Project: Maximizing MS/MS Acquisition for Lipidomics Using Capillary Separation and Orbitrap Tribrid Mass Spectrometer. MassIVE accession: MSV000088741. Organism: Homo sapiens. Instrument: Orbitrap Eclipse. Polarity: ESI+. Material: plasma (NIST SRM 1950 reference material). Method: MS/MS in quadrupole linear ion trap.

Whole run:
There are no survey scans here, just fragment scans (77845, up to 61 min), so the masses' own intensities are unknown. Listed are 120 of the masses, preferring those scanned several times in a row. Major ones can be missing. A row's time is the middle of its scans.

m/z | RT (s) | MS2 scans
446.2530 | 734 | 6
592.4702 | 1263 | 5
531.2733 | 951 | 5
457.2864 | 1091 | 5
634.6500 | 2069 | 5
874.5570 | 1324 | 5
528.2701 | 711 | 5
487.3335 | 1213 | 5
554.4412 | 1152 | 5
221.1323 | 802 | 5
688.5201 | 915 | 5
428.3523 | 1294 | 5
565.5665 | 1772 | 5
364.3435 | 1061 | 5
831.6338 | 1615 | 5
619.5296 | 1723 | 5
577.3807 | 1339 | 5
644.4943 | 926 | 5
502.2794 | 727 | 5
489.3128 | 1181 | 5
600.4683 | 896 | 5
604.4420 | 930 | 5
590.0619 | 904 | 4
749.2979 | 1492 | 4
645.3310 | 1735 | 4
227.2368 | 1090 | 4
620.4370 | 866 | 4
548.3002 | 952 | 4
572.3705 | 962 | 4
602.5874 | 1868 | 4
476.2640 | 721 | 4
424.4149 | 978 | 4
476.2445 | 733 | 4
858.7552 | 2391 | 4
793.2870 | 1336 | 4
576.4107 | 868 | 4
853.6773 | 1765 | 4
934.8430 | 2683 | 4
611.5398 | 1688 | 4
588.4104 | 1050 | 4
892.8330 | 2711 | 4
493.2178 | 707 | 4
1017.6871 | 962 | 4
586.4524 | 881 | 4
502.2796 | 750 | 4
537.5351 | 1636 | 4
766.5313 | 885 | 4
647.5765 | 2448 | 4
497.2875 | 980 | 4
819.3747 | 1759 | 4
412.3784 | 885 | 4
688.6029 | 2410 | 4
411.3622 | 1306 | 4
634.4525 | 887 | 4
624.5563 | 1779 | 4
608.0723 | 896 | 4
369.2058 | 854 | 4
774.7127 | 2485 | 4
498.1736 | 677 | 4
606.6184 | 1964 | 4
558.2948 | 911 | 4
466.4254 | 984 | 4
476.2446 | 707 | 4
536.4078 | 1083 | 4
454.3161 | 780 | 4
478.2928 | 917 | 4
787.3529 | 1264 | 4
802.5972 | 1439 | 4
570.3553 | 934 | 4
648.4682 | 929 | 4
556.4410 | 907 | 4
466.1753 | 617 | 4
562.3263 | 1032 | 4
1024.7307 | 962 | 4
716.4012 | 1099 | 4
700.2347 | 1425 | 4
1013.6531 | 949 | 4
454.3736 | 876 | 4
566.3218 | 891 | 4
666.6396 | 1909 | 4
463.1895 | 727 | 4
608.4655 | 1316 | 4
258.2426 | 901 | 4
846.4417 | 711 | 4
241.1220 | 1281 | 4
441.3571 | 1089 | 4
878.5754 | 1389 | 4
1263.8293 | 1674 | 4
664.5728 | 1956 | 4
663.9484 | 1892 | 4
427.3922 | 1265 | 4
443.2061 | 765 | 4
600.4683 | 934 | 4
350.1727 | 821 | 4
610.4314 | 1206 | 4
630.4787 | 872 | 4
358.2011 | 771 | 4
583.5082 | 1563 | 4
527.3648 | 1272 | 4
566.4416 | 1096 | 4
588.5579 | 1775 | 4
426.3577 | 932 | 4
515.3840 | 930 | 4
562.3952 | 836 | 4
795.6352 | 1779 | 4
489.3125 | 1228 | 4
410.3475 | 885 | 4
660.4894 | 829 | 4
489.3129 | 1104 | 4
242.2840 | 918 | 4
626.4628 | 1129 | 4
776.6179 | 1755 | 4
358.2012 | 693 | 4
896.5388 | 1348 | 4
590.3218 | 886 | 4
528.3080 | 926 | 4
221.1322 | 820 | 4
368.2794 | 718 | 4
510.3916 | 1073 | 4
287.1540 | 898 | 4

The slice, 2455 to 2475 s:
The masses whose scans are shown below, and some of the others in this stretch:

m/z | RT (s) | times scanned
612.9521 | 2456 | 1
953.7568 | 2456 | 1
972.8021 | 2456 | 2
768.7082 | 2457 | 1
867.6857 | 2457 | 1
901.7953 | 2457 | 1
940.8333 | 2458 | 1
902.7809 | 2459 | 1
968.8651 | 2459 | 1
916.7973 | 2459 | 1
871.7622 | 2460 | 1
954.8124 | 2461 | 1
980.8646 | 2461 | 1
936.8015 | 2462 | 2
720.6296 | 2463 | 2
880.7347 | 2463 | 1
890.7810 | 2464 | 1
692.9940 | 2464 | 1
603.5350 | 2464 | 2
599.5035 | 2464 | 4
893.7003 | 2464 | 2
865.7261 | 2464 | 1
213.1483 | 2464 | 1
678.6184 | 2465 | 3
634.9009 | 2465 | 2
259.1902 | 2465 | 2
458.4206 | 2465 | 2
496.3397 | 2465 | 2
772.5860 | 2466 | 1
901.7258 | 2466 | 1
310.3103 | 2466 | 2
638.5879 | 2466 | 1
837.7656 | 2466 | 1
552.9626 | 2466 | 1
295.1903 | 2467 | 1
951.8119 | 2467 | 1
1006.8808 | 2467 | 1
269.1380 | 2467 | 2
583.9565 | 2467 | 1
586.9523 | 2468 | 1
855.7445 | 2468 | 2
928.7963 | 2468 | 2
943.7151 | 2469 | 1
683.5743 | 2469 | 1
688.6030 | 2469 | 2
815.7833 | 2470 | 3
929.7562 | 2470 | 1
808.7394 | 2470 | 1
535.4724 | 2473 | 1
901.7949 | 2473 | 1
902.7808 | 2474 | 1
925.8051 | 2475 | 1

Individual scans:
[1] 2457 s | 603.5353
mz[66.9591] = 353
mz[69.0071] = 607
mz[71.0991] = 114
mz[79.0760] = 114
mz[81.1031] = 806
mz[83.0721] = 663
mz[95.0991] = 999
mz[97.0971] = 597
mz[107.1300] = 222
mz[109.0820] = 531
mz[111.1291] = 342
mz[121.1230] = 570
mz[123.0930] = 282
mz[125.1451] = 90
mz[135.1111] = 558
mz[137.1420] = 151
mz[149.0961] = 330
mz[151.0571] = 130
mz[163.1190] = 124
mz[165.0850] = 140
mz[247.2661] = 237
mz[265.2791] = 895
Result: Best ion formula, uncertain: C39H71O4+. Much of the strong signal is not assigned to this ion.

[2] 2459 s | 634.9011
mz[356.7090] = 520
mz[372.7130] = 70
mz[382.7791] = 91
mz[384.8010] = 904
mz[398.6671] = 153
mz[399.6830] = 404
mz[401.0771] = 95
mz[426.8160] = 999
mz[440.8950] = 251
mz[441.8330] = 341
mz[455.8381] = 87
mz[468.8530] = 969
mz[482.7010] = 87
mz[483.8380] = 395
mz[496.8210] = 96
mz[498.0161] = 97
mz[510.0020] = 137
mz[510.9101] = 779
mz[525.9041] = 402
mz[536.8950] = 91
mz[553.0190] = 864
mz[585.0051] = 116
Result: Likely inorganic or metal-containing ion.

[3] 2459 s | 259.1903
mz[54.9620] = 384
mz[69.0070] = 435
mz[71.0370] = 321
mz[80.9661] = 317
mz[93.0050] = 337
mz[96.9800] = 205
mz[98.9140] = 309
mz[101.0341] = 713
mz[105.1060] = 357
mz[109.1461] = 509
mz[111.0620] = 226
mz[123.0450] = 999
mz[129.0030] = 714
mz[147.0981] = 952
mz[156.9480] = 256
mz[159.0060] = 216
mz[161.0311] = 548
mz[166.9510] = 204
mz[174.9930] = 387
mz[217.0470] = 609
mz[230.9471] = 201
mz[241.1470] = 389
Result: Not annotated.

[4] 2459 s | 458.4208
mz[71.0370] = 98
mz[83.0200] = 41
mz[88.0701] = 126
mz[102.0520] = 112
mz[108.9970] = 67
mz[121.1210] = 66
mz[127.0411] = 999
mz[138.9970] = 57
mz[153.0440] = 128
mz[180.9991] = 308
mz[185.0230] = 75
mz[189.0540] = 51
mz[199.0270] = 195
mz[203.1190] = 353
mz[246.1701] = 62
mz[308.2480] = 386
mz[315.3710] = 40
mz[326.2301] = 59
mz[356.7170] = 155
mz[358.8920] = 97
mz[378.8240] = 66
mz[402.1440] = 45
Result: Best ion formula, uncertain: C27H56NO4+.

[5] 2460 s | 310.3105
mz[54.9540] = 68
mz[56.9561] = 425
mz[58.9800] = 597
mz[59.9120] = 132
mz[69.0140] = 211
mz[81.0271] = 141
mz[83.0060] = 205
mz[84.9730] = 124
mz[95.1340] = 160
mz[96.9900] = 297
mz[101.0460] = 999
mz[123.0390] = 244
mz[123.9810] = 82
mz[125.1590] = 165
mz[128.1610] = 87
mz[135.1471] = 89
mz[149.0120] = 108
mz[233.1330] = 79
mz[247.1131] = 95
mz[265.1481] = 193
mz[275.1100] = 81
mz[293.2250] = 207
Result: Best ion formula, uncertain: C20H40NO+. Much of the strong signal is not assigned to this ion.

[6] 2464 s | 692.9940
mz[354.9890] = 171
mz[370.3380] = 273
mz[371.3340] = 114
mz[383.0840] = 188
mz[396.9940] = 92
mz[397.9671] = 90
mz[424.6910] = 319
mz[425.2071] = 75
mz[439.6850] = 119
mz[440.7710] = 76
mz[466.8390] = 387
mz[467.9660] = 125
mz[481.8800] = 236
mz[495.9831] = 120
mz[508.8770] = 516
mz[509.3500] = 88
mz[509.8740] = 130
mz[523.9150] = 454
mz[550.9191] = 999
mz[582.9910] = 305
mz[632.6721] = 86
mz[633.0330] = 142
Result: Likely inorganic or metal-containing ion.

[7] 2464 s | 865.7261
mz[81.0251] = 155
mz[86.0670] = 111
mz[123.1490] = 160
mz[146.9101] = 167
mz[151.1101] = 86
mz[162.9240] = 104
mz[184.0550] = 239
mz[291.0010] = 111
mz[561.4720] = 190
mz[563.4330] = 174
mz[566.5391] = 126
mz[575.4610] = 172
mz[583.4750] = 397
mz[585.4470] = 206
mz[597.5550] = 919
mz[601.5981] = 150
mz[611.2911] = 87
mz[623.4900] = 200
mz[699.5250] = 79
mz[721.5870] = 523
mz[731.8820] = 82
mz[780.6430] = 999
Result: Best ion formula, uncertain: C54H98NaO6+. This ion alone may not settle the call.

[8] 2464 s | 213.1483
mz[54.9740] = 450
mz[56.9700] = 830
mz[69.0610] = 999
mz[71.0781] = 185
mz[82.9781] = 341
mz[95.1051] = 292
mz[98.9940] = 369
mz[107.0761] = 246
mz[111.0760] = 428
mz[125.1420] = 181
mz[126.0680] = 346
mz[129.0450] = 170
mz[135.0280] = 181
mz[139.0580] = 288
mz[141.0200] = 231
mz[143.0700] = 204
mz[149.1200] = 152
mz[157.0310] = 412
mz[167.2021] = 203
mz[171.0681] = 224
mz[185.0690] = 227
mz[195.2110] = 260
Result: Unassigned.

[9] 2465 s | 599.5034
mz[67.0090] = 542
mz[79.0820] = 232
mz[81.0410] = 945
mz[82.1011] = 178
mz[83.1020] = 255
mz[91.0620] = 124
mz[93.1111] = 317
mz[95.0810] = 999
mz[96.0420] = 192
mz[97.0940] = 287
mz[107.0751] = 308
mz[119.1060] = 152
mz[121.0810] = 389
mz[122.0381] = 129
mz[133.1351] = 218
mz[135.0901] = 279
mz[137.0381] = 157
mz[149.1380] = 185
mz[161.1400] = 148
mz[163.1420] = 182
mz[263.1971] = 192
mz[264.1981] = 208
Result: Best ion formula, uncertain: C39H67O4+. Much of the strong signal is not assigned to this ion.

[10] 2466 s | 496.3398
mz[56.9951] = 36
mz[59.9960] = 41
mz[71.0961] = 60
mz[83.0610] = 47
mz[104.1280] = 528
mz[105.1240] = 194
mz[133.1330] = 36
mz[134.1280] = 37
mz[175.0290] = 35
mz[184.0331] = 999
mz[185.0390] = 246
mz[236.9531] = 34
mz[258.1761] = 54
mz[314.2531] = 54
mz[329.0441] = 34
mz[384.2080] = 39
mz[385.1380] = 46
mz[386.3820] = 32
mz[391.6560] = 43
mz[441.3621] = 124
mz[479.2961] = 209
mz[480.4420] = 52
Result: Best ion formula, uncertain: C24H51NO7P+. This scan alone may not settle the call. Much of the strong signal is not assigned to this ion.

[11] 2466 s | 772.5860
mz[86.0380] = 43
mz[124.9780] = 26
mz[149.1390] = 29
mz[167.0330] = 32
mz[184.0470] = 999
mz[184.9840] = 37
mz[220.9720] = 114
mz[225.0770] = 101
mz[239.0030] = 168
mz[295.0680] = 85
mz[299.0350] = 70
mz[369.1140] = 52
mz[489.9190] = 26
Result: Best ion formula, uncertain: C43H83NO8P+. This scan alone may not settle the call. Much of the strong signal is not assigned to this ion.

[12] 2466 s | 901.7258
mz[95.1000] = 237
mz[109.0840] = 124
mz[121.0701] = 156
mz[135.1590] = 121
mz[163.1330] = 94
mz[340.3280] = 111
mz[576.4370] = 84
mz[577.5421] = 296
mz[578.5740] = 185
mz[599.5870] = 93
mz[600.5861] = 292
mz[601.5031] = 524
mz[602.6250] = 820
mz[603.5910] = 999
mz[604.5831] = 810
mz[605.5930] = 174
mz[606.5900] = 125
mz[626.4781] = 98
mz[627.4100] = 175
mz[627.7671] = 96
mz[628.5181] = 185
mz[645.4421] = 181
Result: Best ion formula, uncertain: C57H98NaO6+. This ion alone may not settle the call.

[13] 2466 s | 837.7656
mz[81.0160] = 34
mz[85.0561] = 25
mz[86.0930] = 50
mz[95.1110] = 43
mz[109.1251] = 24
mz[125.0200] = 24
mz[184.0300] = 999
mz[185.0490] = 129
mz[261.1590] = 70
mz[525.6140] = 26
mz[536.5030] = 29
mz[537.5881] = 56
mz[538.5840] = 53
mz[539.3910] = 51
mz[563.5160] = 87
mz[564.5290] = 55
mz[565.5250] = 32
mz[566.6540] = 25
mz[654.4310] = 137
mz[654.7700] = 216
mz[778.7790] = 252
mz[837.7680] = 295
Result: Best ion formula, uncertain: C51H101N2O6+. This ion alone may not settle the call.

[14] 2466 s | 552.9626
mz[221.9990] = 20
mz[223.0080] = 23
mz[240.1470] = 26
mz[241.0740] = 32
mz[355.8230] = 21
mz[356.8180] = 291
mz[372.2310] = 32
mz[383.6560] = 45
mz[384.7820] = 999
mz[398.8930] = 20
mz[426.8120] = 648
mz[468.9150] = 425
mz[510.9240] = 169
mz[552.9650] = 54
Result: Likely inorganic or metal-containing ion.

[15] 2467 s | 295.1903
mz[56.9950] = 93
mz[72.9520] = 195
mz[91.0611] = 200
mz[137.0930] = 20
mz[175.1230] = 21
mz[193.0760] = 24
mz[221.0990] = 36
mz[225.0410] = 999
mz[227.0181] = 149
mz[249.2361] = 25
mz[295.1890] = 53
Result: Likely siloxane background ion.

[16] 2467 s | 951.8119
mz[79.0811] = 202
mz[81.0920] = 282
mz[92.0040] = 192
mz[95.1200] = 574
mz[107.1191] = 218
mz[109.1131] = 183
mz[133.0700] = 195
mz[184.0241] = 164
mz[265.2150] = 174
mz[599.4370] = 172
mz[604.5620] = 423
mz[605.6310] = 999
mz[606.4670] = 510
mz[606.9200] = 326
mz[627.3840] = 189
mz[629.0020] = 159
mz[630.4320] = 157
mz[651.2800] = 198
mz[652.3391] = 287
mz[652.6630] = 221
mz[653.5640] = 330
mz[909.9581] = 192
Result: Best ion formula, uncertain: C60H107N2O6+. This ion alone may not settle the call. Much of the strong signal is not assigned to this ion.

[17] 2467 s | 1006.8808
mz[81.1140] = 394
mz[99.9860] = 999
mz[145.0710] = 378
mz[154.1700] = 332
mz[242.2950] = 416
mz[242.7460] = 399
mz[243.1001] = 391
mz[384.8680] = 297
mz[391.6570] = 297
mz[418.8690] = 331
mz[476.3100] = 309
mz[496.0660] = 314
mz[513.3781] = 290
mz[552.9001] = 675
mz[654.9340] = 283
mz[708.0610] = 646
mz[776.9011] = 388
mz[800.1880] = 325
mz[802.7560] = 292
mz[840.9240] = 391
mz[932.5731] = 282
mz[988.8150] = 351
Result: Best ion formula, uncertain: C65H116NO6+. Much of the strong signal is not assigned to this ion.

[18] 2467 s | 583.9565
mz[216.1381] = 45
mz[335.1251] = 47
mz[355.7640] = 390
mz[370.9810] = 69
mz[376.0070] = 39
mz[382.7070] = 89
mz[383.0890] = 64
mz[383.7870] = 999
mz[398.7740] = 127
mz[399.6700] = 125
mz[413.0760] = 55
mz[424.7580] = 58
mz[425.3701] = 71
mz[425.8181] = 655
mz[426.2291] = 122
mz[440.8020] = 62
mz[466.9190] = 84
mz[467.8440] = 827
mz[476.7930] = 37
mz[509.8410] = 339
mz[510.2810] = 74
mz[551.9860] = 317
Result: Likely inorganic or metal-containing ion.

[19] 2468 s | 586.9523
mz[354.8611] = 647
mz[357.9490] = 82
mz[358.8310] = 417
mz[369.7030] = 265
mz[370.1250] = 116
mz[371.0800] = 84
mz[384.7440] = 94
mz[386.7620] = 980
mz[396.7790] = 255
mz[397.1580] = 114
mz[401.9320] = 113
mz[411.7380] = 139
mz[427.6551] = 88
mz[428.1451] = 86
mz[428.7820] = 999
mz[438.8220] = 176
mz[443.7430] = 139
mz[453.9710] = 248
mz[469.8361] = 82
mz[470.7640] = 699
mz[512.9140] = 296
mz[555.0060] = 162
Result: Likely inorganic or metal-containing ion.

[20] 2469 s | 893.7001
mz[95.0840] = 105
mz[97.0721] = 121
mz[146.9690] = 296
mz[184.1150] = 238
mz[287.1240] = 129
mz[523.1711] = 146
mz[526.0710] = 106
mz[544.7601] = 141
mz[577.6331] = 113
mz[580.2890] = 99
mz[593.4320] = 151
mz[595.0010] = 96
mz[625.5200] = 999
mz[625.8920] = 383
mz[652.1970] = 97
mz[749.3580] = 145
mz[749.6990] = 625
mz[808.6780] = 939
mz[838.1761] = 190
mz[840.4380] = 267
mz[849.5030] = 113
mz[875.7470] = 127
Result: Best ion formula, uncertain: C55H98KO6+. This ion alone may not settle the call.

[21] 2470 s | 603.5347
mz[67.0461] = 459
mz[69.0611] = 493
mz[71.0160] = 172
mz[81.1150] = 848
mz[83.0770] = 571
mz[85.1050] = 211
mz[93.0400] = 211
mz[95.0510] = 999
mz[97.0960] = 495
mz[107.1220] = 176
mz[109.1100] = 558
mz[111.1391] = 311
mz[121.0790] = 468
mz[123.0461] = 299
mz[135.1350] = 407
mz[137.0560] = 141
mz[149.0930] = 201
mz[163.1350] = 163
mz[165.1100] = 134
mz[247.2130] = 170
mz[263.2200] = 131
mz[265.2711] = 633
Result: Best ion formula, uncertain: C39H71O4+. This scan alone may not settle the call.

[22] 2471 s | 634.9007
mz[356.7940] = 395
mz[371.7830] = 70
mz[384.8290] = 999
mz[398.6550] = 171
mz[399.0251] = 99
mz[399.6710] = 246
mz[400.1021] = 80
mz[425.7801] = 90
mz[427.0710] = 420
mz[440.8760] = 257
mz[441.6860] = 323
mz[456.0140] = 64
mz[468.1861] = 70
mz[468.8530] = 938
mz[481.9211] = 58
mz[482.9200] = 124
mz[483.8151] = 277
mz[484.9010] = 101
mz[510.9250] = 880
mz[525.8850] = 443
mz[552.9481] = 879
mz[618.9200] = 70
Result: Likely inorganic or metal-containing ion.

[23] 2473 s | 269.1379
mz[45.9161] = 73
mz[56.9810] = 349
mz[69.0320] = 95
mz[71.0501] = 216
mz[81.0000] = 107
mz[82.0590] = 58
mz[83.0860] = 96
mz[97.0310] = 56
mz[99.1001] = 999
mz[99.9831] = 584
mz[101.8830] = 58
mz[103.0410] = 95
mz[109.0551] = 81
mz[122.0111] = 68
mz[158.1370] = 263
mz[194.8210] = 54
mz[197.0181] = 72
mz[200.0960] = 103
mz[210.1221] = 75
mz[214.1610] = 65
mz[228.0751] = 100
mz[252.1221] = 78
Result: Unassigned.

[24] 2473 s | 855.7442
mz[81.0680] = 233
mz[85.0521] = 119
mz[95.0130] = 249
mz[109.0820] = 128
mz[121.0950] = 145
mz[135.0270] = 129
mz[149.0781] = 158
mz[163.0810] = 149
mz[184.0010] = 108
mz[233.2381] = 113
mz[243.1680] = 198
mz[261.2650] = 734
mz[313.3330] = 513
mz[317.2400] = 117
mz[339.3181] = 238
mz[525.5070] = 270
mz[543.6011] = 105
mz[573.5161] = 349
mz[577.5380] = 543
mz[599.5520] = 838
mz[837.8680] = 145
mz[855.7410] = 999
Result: No annotation.

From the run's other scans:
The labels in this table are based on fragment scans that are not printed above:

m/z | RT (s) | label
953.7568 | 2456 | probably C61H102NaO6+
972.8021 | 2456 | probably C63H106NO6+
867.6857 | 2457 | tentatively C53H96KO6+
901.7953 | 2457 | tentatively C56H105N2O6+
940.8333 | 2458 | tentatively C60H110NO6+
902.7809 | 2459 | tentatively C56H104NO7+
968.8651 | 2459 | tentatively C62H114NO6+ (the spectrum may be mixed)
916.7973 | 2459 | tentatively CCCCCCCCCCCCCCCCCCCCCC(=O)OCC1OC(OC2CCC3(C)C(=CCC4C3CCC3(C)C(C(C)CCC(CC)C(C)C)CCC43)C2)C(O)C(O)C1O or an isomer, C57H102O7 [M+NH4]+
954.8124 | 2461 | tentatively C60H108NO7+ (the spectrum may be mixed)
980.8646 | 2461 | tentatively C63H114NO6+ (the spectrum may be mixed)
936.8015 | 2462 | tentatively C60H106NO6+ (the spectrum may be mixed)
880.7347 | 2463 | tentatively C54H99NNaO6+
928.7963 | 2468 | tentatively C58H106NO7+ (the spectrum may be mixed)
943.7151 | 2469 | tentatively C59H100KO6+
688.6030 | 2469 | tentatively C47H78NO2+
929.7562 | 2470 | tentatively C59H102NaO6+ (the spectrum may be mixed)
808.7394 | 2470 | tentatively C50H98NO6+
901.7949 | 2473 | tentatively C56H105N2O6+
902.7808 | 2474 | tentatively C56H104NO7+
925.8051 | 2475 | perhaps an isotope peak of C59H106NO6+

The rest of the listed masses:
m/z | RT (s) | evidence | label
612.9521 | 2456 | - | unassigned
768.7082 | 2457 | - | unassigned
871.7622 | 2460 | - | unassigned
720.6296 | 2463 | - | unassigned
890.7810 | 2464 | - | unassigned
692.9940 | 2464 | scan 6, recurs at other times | probably an inorganic or metal-containing ion (perhaps background, or a peak's tail)
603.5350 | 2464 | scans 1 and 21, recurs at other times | tentatively C39H71O4+ (the spectrum may be mixed) (perhaps background, or a peak's tail)
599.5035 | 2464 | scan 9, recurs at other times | tentatively C39H67O4+ (the spectrum may be mixed) (perhaps background, or a peak's tail)
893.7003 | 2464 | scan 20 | tentatively C55H98KO6+
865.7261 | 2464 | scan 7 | tentatively C54H98NaO6+
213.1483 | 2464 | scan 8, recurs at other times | unassigned (perhaps background, or a peak's tail)
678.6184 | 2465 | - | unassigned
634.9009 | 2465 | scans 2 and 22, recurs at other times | probably an inorganic or metal-containing ion (perhaps background, or a peak's tail)
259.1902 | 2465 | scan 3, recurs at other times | unassigned (perhaps background, or a peak's tail)
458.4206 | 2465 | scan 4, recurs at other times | tentatively C27H56NO4+ (perhaps background, or a peak's tail)
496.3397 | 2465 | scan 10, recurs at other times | tentatively C24H51NO7P+ (the spectrum may be mixed) (perhaps background, or a peak's tail)
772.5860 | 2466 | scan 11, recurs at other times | tentatively C43H83NO8P+ (the spectrum may be mixed) (perhaps background, or a peak's tail)
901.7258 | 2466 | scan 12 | tentatively C57H98NaO6+
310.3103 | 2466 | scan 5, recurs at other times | tentatively C20H40NO+ (the spectrum may be mixed) (perhaps background, or a peak's tail)
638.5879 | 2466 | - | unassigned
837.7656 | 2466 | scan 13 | tentatively C51H101N2O6+
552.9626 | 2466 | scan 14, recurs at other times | probably an inorganic or metal-containing ion (perhaps background, or a peak's tail)
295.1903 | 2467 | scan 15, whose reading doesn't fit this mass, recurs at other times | unassigned (perhaps background, or a peak's tail)
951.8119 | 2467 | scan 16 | tentatively C60H107N2O6+ (the spectrum may be mixed)
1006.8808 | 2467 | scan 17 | tentatively C65H116NO6+ (the spectrum may be mixed)
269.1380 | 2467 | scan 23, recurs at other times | unassigned (perhaps background, or a peak's tail)
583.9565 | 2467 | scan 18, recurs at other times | probably an inorganic or metal-containing ion (perhaps background, or a peak's tail)
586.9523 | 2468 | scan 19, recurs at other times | probably an inorganic or metal-containing ion (perhaps background, or a peak's tail)
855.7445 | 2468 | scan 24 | unassigned
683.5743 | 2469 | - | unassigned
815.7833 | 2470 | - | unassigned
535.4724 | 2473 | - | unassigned